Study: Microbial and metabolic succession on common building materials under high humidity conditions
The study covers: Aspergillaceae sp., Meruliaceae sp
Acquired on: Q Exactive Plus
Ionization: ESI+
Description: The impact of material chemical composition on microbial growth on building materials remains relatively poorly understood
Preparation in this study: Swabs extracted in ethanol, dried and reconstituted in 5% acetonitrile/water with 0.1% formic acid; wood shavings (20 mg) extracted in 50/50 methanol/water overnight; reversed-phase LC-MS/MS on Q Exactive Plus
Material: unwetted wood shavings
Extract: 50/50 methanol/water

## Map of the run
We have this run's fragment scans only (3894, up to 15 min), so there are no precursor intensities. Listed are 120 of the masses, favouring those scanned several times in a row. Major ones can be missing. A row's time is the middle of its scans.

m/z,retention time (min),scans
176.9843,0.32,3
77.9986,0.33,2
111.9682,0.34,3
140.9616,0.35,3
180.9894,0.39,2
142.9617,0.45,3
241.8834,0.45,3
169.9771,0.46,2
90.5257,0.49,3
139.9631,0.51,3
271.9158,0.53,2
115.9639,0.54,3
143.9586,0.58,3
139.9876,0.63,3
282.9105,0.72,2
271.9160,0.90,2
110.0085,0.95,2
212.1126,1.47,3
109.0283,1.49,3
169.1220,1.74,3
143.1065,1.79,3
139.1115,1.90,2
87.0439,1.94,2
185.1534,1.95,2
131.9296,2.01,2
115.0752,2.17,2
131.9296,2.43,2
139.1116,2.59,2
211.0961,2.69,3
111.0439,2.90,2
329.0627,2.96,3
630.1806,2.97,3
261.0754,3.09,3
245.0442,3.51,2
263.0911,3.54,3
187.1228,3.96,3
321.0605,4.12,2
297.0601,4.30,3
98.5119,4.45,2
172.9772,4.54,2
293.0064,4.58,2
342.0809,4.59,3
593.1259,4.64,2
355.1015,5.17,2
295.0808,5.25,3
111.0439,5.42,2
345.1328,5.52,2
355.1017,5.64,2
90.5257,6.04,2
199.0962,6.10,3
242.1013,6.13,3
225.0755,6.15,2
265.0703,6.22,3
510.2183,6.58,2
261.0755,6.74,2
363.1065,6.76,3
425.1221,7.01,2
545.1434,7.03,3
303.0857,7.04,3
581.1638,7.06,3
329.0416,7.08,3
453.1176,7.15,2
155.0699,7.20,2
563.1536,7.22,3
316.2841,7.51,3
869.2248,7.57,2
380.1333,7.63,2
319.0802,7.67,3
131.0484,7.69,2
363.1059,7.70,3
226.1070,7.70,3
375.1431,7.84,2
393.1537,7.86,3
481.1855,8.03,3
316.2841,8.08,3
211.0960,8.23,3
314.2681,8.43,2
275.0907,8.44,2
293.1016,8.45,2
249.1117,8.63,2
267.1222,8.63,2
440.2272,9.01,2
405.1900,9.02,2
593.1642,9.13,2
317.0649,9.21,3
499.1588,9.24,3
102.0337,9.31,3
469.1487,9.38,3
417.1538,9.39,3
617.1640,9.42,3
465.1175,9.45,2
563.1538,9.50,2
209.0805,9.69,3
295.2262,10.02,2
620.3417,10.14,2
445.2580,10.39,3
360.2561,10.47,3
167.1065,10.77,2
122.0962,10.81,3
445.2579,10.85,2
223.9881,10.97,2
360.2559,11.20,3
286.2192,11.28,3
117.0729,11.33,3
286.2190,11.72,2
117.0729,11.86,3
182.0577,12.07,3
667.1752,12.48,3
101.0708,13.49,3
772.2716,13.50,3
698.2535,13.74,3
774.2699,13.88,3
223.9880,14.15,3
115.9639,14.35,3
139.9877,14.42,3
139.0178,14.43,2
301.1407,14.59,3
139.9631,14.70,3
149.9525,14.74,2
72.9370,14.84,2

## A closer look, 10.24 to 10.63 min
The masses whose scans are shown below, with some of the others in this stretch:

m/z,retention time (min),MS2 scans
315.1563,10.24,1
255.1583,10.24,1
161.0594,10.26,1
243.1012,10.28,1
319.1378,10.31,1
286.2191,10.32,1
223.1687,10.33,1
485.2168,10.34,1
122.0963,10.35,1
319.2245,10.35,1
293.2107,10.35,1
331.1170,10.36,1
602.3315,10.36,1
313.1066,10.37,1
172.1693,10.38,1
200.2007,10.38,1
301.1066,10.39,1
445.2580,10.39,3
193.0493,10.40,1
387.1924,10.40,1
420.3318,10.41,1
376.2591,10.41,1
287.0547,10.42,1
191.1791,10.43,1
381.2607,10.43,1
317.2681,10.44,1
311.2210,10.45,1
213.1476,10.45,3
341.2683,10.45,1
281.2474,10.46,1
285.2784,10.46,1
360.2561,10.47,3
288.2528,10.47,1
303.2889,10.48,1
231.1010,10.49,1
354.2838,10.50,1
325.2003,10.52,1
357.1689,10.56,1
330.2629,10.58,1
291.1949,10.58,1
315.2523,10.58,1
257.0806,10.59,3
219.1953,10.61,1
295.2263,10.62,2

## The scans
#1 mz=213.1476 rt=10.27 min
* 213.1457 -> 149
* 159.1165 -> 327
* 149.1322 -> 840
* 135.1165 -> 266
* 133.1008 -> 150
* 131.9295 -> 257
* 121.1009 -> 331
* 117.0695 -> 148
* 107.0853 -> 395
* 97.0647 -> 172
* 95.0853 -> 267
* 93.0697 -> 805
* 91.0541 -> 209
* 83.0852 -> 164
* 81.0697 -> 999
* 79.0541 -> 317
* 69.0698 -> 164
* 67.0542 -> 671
Ion formula C12H21O3+; adduct and structure open.
Peaks: 67.0542 C5H7+ | 69.0698 C5H9+ | 79.0541 C6H7+ | 81.0697 C6H9+ | 83.0852 C6H11+ | 91.0541 C7H7+ | 93.0697 C7H9+ | 95.0853 C7H11+ | 97.0647 C6H9O+ | 107.0853 C8H11+ | 117.0695 C9H9+ | 121.1009 C9H13+ loss of C3H8O3 | 133.1008 C10H13+ | 135.1165 C10H15+ loss of C2H6O3 | 149.1322 C11H17+ loss of CH2O2 + H2O | 159.1165 C12H15+ loss of 3 H2O | 213.1457 C12H21O3+ precursor

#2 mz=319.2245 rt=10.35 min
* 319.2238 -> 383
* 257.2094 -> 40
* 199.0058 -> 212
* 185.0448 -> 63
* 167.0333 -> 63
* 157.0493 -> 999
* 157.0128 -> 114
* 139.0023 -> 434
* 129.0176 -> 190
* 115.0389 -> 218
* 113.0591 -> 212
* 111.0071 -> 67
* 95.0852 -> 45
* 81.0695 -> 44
By mass alone: 115.0389 C5H7O3+, 111.0071 C5H3O3+.

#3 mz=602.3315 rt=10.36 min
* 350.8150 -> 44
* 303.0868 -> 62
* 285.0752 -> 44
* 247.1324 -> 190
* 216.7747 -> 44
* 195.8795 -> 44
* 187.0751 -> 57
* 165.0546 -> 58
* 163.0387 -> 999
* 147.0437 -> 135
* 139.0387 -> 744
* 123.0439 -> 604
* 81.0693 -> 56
Ranked ion formulas (unconfirmed): C33H48NO9+, score 0.68. Under C33H48NO9+: peaks explained: 303.0868 C16H15O6+, 285.0752 C16H13O5+, 247.1324 C15H19O3+, 187.0751 C12H11O2+, 165.0546 C9H9O3+, 163.0387 C9H7O3+, 147.0437 C9H7O2+, 139.0387 C7H7O3+, 123.0439 C7H7O2+, 81.0693 C6H9+.

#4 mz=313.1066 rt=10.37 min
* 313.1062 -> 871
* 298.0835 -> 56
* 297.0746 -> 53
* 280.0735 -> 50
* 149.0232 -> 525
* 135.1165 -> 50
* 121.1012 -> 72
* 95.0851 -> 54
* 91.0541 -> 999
Best ion formula, uncertain: C18H17O5+.
Peaks: 91.0541 C7H7+ | 95.0851 C7H11+ | 149.0232 C8H5O3+ | 297.0746 C17H13O5+ loss of CH4 | 313.1062 C18H17O5+ precursor

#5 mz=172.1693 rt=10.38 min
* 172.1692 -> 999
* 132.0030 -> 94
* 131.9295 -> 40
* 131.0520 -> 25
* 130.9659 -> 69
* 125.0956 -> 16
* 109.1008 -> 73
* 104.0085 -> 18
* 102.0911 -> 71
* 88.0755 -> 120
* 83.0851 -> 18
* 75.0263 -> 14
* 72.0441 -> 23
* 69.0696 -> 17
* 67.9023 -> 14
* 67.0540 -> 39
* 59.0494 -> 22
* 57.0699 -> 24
Likely formula C10H21NO ([M+H]+, ion C10H22NO+).
Structure candidates for C10H21NO [M+H]+, most likely first: Decanamide, CCCCCCCCCC(N)=O (0.23) | not listed (0.77)
Peaks: 57.0699 C4H9+ | 59.0494 C3H7O+ | 67.0540 C5H7+ | 69.0696 C5H9+ | 72.0441 C3H6NO+ | 83.0851 C6H11+ loss of C4H11NO | 88.0755 C4H10NO+ loss of C6H12 | 102.0911 C5H12NO+ loss of C5H10 | 109.1008 C8H13+ | 172.1692 C10H22NO+ precursor

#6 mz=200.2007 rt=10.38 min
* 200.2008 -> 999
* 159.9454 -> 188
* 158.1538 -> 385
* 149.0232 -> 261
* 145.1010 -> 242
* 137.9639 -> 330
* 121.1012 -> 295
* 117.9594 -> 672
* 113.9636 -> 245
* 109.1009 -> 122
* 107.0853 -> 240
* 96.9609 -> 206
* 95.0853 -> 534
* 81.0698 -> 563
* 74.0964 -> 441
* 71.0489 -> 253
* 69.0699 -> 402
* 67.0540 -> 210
Likely formula C12H25NO ([M+H]+, ion C12H26NO+).
Structure candidates for C12H25NO [M+H]+, most likely first: N,N-diethyloctanamide, CCCCCCCC(=O)N(CC)CC (0.16) | not listed (0.84)
Peaks: 67.0540 C5H7+ | 69.0699 C5H9+ | 71.0489 C4H7O+ | 74.0964 C4H12N+ | 81.0698 C6H9+ | 95.0853 C7H11+ | 107.0853 C8H11+ | 109.1009 C8H13+ | 158.1538 C9H20NO+ loss of C3H6 | 200.2008 C12H26NO+ precursor

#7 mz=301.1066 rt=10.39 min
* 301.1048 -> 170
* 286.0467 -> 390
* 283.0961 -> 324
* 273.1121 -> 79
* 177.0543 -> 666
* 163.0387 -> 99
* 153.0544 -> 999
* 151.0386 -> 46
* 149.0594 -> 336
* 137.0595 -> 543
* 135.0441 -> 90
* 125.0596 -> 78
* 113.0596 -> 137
Likely formula C17H16O5 ([M+H]+, ion C17H17O5+).
Structure candidates for C17H16O5 [M+H]+, most likely first: Variabilin, COc1ccc2c(c1)OCC1(O)c3ccc(OC)cc3OC21 (0.19) | not listed (0.81)
Peaks: 113.0596 C6H9O2+ | 125.0596 C7H9O2+ | 135.0441 C8H7O2+ | 137.0595 C8H9O2+ | 149.0594 C9H9O2+ | 151.0386 C8H7O3+ | 153.0544 C8H9O3+ | 163.0387 C9H7O3+ | 177.0543 C10H9O3+ | 273.1121 C16H17O4+ loss of CO | 283.0961 C17H15O4+ loss of H2O | 301.1048 C17H17O5+ precursor

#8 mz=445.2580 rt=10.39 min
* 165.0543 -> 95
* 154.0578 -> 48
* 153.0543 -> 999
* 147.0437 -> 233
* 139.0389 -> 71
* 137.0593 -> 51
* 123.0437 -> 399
Likely formula C26H36O6 ([M+H]+, ion C26H37O6+).
Peaks: 123.0437 C7H7O2+ | 137.0593 C8H9O2+ | 139.0389 C7H7O3+ | 147.0437 C9H7O2+ | 153.0543 C8H9O3+ | 165.0543 C9H9O3+

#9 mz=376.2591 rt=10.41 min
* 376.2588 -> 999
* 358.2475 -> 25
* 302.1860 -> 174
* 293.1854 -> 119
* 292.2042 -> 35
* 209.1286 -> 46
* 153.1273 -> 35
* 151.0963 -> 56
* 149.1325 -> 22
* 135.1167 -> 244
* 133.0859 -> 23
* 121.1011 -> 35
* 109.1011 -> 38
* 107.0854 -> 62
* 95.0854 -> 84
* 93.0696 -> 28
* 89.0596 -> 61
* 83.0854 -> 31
Likely formula C21H33N3O3 ([M+H]+, ion C21H34N3O3+).
Structure candidates for C21H33N3O3 [M+H]+, most likely first: CC(C)(C)C(=O)Nc1cc(NC(=O)C(C)(C)C)cc(NC(=O)C(C)(C)C)c1 (0.39) | N-[3,5-bis(2-methylbutanoylamino)phenyl]-2-methylbutanamide, CCC(C)C(=O)Nc1cc(NC(=O)C(C)CC)cc(NC(=O)C(C)CC)c1 (0.05) | not listed (0.56)
Peaks: 83.0854 C6H11+ | 93.0696 C7H9+ | 95.0854 C7H11+ | 107.0854 C8H11+ | 109.1011 C8H13+ | 121.1011 C9H13+ | 135.1167 C10H15+ | 149.1325 C11H17+ | 153.1273 C10H17O+ | 209.1286 C11H17N2O2+ | 293.1854 C16H25N2O3+ loss of C5H9N | 302.1860 C17H24N3O2+ loss of C4H10O | 358.2475 C21H32N3O2+ loss of H2O | 376.2588 C21H34N3O3+ precursor

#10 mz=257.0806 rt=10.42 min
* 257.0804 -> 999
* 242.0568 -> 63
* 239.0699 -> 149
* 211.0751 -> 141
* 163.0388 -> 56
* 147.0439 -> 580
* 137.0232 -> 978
C15H12O4, seen as [M+H]+. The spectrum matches isoliquiritigenin, O=C(C=Cc1ccc(O)cc1)c1ccc(O)cc1O (MSI level 2). The isomer Liquiritigenin (O=C1CC(c2ccc(O)cc2)Oc2cc(O)ccc21) fits about as well. Belongs to Phenylpropanoids and polyketides / Linear 1,3-diarylpropanoids.
Peaks: 137.0232 C7H5O3+ | 147.0439 C9H7O2+ | 163.0388 C9H7O3+ loss of C6H6O | 211.0751 C14H11O2+ loss of CH2O2 | 239.0699 C15H11O3+ loss of H2O | 257.0804 C15H13O4+ precursor

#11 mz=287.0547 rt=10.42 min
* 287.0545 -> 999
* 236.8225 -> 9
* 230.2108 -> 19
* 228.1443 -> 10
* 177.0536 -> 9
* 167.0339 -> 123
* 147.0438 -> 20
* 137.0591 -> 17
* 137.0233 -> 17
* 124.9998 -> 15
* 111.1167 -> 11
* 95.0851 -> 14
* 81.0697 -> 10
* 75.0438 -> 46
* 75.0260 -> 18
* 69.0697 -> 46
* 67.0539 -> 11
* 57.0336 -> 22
Formula only (level 4): ion C15H11O6+; adduct uncertain.
Peaks: 57.0336 C3H5O+ | 137.0233 C7H5O3+ | 147.0438 C9H7O2+ | 167.0339 C8H7O4+ | 287.0545 C15H11O6+ precursor

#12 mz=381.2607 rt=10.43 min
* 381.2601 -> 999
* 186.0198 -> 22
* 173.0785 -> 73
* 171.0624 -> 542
Likely formula C20H38O5 ([M+Na]+, ion C20H38NaO5+). This ion alone may not settle the call.
Peaks: 171.0624 C6H12NaO4+ | 173.0785 C6H14NaO4+ | 381.2601 C20H38NaO5+ precursor

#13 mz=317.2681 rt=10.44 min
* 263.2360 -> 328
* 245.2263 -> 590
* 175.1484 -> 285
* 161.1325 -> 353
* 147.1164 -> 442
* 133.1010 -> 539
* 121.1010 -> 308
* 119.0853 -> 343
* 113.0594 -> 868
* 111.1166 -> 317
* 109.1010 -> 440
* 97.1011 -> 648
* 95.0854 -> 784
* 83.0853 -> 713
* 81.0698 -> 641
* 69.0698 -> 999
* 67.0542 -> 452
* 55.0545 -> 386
Likely formula C18H36O4 ([M+H]+, ion C18H37O4+). Likely class: Fatty Acyls.
Peaks: 55.0545 C4H7+ | 67.0542 C5H7+ | 69.0698 C5H9+ | 81.0698 C6H9+ | 83.0853 C6H11+ | 95.0854 C7H11+ | 97.1011 C7H13+ | 109.1010 C8H13+ | 111.1166 C8H15+ | 113.0594 C6H9O2+ | 119.0853 C9H11+ | 121.1010 C9H13+ | 133.1010 C10H13+ | 147.1164 C11H15+ | 161.1325 C12H17+ | 245.2263 C18H29+ | 263.2360 C18H31O+ loss of 3 H2O

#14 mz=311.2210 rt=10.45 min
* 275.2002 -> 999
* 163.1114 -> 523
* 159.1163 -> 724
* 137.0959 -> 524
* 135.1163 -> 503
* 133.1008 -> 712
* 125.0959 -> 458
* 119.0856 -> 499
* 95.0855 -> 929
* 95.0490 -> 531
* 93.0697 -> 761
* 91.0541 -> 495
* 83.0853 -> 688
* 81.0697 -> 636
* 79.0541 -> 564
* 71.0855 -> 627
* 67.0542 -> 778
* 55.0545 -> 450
Ion formula C18H31O4+; adduct and structure open. Likely class: Fatty Acyls.
Peaks: 55.0545 C4H7+ | 67.0542 C5H7+ | 71.0855 C5H11+ | 79.0541 C6H7+ | 81.0697 C6H9+ | 83.0853 C6H11+ | 91.0541 C7H7+ | 93.0697 C7H9+ | 95.0490 C6H7O+ | 95.0855 C7H11+ | 119.0856 C9H11+ | 125.0959 C8H13O+ | 133.1008 C10H13+ | 135.1163 C10H15+ | 137.0959 C9H13O+ | 159.1163 C12H15+ | 163.1114 C11H15O+ | 275.2002 C18H27O2+ loss of 2 H2O

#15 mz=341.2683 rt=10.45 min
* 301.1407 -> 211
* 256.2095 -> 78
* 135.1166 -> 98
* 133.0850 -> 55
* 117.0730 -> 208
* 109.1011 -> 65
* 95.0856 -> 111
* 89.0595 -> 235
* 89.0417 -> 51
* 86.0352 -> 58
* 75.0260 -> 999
Likely formula C20H36O4 ([M+H]+, ion C20H37O4+). Much of the strong signal is not assigned to this ion.

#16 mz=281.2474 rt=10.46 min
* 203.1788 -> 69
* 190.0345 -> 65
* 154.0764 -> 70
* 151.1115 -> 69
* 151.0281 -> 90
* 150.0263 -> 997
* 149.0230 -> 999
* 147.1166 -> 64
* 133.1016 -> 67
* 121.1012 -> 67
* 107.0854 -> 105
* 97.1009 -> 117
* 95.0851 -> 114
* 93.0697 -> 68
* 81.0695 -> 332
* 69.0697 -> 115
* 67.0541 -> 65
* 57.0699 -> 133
Ion formula C18H33O2+; adduct and structure open. This scan alone may not settle the call. Much of the strong signal is not assigned to this ion.

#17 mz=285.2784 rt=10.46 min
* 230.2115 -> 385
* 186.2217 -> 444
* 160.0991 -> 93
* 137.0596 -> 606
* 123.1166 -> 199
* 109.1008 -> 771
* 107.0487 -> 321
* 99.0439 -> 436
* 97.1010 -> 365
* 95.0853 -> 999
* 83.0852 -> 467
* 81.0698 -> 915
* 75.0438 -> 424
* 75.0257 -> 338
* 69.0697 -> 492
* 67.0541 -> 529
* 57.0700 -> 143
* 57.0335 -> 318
Likely formula C18H36O2 ([M+H]+, ion C18H37O2+).
Peaks: 57.0335 C3H5O+ | 57.0700 C4H9+ | 67.0541 C5H7+ | 69.0697 C5H9+ | 75.0438 C3H7O2+ | 81.0698 C6H9+ | 83.0852 C6H11+ | 95.0853 C7H11+ | 97.1010 C7H13+ | 109.1008 C8H13+ | 123.1166 C9H15+

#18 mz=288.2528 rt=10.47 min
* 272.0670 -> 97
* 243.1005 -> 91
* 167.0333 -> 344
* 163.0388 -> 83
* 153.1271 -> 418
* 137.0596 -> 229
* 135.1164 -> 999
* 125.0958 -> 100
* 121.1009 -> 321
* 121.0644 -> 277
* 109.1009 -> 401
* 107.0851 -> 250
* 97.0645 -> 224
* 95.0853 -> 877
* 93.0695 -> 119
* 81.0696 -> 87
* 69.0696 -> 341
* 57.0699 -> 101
Likely formula C16H30O3 ([M+NH4]+, ion C16H34NO3+).
Structure candidates for C16H30O3 [M+NH4]+, most likely first: 7-(2-hydroxyethoxy)-2,4,7,9-tetramethyldec-5-yn-4-ol, CC(C)CC(C)(O)C#CC(C)(CC(C)C)OCCO (0.17) | not listed (0.83)
Peaks: 57.0699 C4H9+ | 69.0696 C5H9+ | 81.0696 C6H9+ | 93.0695 C7H9+ | 95.0853 C7H11+ | 97.0645 C6H9O+ | 107.0851 C8H11+ | 109.1009 C8H13+ | 121.0644 C8H9O+ | 121.1009 C9H13+ | 125.0958 C8H13O+ | 135.1164 C10H15+ | 153.1271 C10H17O+

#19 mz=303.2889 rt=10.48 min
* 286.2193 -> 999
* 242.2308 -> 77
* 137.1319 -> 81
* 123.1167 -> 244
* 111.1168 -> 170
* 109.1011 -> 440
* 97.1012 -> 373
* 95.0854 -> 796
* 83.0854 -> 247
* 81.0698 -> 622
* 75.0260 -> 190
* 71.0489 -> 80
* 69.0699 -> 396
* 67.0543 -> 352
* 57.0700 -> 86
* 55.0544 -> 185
Best ion formula, uncertain: C18H39O3+. This ion alone may not settle the call.
Peaks: 55.0544 C4H7+ | 57.0700 C4H9+ | 67.0543 C5H7+ | 69.0699 C5H9+ | 71.0489 C4H7O+ | 81.0698 C6H9+ | 83.0854 C6H11+ | 95.0854 C7H11+ | 97.1012 C7H13+ | 109.1011 C8H13+ | 111.1168 C8H15+ | 123.1167 C9H15+ | 137.1319 C10H17+

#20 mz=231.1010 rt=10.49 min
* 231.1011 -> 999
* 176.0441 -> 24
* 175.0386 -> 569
Likely formula C14H14O3 ([M+H]+, ion C14H15O3+).
Structure candidates for C14H14O3 [M+H]+, most likely first: Demethylsuberosin, CC(C)=CCc1cc2ccc(=O)oc2cc1O (0.14) | not listed (0.86)
Peaks: 175.0386 C10H7O3+ loss of C4H8 | 231.1011 C14H15O3+ precursor

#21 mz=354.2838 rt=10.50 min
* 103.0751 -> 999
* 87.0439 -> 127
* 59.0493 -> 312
Likely formula C17H36O6 ([M+NH4]+, ion C17H40NO6+). Likely class: Organooxygen compounds.
Structure candidates for C17H36O6 [M+NH4]+, most likely first: CCCCOCCOCCOCOCCOCCOCCCC (0.42) | not listed (0.58)
Peaks: 59.0493 C3H7O+ | 87.0439 C4H7O2+ | 103.0751 C5H11O2+

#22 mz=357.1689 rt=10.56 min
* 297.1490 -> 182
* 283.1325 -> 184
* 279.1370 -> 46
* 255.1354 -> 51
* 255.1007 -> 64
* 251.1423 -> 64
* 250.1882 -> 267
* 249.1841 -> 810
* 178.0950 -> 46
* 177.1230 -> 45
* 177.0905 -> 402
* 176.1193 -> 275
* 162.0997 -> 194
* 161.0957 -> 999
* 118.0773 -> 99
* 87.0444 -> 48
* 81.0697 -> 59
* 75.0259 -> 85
Likely formula C21H24O5 ([M+H]+, ion C21H25O5+).
Peaks: 81.0697 C6H9+ | 87.0444 C4H7O2+ | 161.0957 C11H13O+ | 176.1193 C12H16O+• | 177.0905 C11H13O2+ | 251.1423 C18H19O+ | 255.1007 C16H15O3+ | 279.1370 C19H19O2+ loss of C2H6O3 | 283.1325 C18H19O3+ loss of C3H6O2 | 297.1490 C19H21O3+ loss of C2H4O2

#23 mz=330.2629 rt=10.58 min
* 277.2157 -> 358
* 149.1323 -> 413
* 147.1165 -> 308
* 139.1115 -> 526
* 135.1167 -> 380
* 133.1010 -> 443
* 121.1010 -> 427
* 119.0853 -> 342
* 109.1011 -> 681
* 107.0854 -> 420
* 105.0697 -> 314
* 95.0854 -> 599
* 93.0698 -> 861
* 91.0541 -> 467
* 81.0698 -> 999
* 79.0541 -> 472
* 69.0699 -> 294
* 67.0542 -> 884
Likely formula C18H32O4 ([M+NH4]+, ion C18H36NO4+).
Peaks: 67.0542 C5H7+ | 69.0699 C5H9+ | 79.0541 C6H7+ | 81.0698 C6H9+ | 91.0541 C7H7+ | 93.0698 C7H9+ | 95.0854 C7H11+ | 105.0697 C8H9+ | 107.0854 C8H11+ | 109.1011 C8H13+ | 119.0853 C9H11+ | 121.1010 C9H13+ | 133.1010 C10H13+ | 135.1167 C10H15+ | 139.1115 C9H15O+ | 147.1165 C11H15+ | 149.1323 C11H17+ | 277.2157 C18H29O2+ loss of 2 H2O + NH3

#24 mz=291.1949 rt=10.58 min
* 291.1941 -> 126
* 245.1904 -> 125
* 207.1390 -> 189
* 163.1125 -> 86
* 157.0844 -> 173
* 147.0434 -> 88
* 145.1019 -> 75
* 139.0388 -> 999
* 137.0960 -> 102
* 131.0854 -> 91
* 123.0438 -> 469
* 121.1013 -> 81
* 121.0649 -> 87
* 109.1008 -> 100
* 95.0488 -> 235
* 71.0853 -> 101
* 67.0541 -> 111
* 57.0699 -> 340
Ion formula C18H27O3+; adduct and structure open.
Peaks: 57.0699 C4H9+ | 67.0541 C5H7+ | 71.0853 C5H11+ | 95.0488 C6H7O+ | 109.1008 C8H13+ | 121.0649 C8H9O+ | 121.1013 C9H13+ | 123.0438 C7H7O2+ | 131.0854 C10H11+ | 137.0960 C9H13O+ | 139.0388 C7H7O3+ | 145.1019 C11H13+ | 147.0434 C9H7O2+ | 245.1904 C17H25O+ loss of CH2O2 | 291.1941 C18H27O3+ precursor

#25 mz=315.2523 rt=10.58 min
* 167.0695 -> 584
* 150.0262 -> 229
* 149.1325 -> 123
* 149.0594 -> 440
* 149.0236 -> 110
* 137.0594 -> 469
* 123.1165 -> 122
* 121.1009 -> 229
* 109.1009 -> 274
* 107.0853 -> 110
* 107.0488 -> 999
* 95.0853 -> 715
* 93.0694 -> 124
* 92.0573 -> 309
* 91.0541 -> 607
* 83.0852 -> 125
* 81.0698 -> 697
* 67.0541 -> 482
Likely formula C18H34O4 ([M+H]+, ion C18H35O4+). Likely class: Fatty Acyls.
Peaks: 67.0541 C5H7+ | 81.0698 C6H9+ | 83.0852 C6H11+ | 91.0541 C7H7+ | 93.0694 C7H9+ | 95.0853 C7H11+ | 107.0488 C7H7O+ | 107.0853 C8H11+ | 109.1009 C8H13+ | 121.1009 C9H13+ | 123.1165 C9H15+ | 137.0594 C8H9O2+ | 149.1325 C11H17+

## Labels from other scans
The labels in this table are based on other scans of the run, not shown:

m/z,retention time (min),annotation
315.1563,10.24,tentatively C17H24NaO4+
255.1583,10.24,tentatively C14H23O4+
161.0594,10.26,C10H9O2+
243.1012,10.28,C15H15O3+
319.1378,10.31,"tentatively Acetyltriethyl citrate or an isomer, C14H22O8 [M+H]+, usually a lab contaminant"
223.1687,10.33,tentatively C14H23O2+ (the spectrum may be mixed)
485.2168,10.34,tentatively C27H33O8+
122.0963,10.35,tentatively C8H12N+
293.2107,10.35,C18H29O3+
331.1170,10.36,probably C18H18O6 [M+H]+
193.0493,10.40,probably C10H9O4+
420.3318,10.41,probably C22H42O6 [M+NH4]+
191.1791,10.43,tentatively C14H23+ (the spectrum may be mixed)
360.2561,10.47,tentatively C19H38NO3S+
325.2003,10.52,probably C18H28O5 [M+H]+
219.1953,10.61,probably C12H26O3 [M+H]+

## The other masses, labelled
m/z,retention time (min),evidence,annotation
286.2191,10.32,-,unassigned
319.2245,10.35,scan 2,unassigned
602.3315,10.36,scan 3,unassigned
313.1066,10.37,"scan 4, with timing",probably [M+H-H2O]+ of the molecule that gives 331.1170 (C18H18O6)
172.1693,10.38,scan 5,probably C10H21NO [M+H]+
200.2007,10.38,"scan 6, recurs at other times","probably C12H25NO [M+H]+ (perhaps background, or a peak's tail)"
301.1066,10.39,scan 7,probably C17H16O5 [M+H]+
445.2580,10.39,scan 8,probably C26H36O6 [M+H]+
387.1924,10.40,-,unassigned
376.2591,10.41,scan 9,probably C21H33N3O3 [M+H]+
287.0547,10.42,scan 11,C15H11O6+
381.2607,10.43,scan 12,probably C20H38O5 [M+Na]+
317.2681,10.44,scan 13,probably C18H36O4 [M+H]+
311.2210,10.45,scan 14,C18H31O4+
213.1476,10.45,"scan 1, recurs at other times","C12H21O3+ (perhaps background, or a peak's tail)"
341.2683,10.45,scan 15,probably C20H36O4 [M+H]+ (the spectrum may be mixed)
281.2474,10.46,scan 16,probably C18H33O2+ (the spectrum may be mixed)
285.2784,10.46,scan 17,probably C18H36O2 [M+H]+
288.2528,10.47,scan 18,probably C16H30O3 [M+NH4]+
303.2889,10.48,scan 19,tentatively C18H39O3+
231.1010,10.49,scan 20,probably C14H14O3 [M+H]+
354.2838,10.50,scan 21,probably C17H36O6 [M+NH4]+
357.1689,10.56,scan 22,probably C21H24O5 [M+H]+
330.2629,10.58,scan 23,probably C18H32O4 [M+NH4]+
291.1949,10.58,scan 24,C18H27O3+
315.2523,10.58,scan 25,probably C18H34O4 [M+H]+
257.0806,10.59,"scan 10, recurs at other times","putatively isoliquiritigenin or an isomer, C15H12O4 [M+H]+ (perhaps background, or a peak's tail)"
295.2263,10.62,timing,probably [M+H-H2O]+ of the molecule that gives 330.2629 (C18H32O4)

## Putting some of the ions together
- At 10.36 min, 2 masses probably come from one molecule, C18H18O6: 331.1170 [M+H]+ and 313.1066 [M+H-H2O]+.
- At 10.58 min, 2 masses probably come from one molecule, C18H32O4: 330.2629 [M+NH4]+ and 295.2263 [M+H-H2O]+.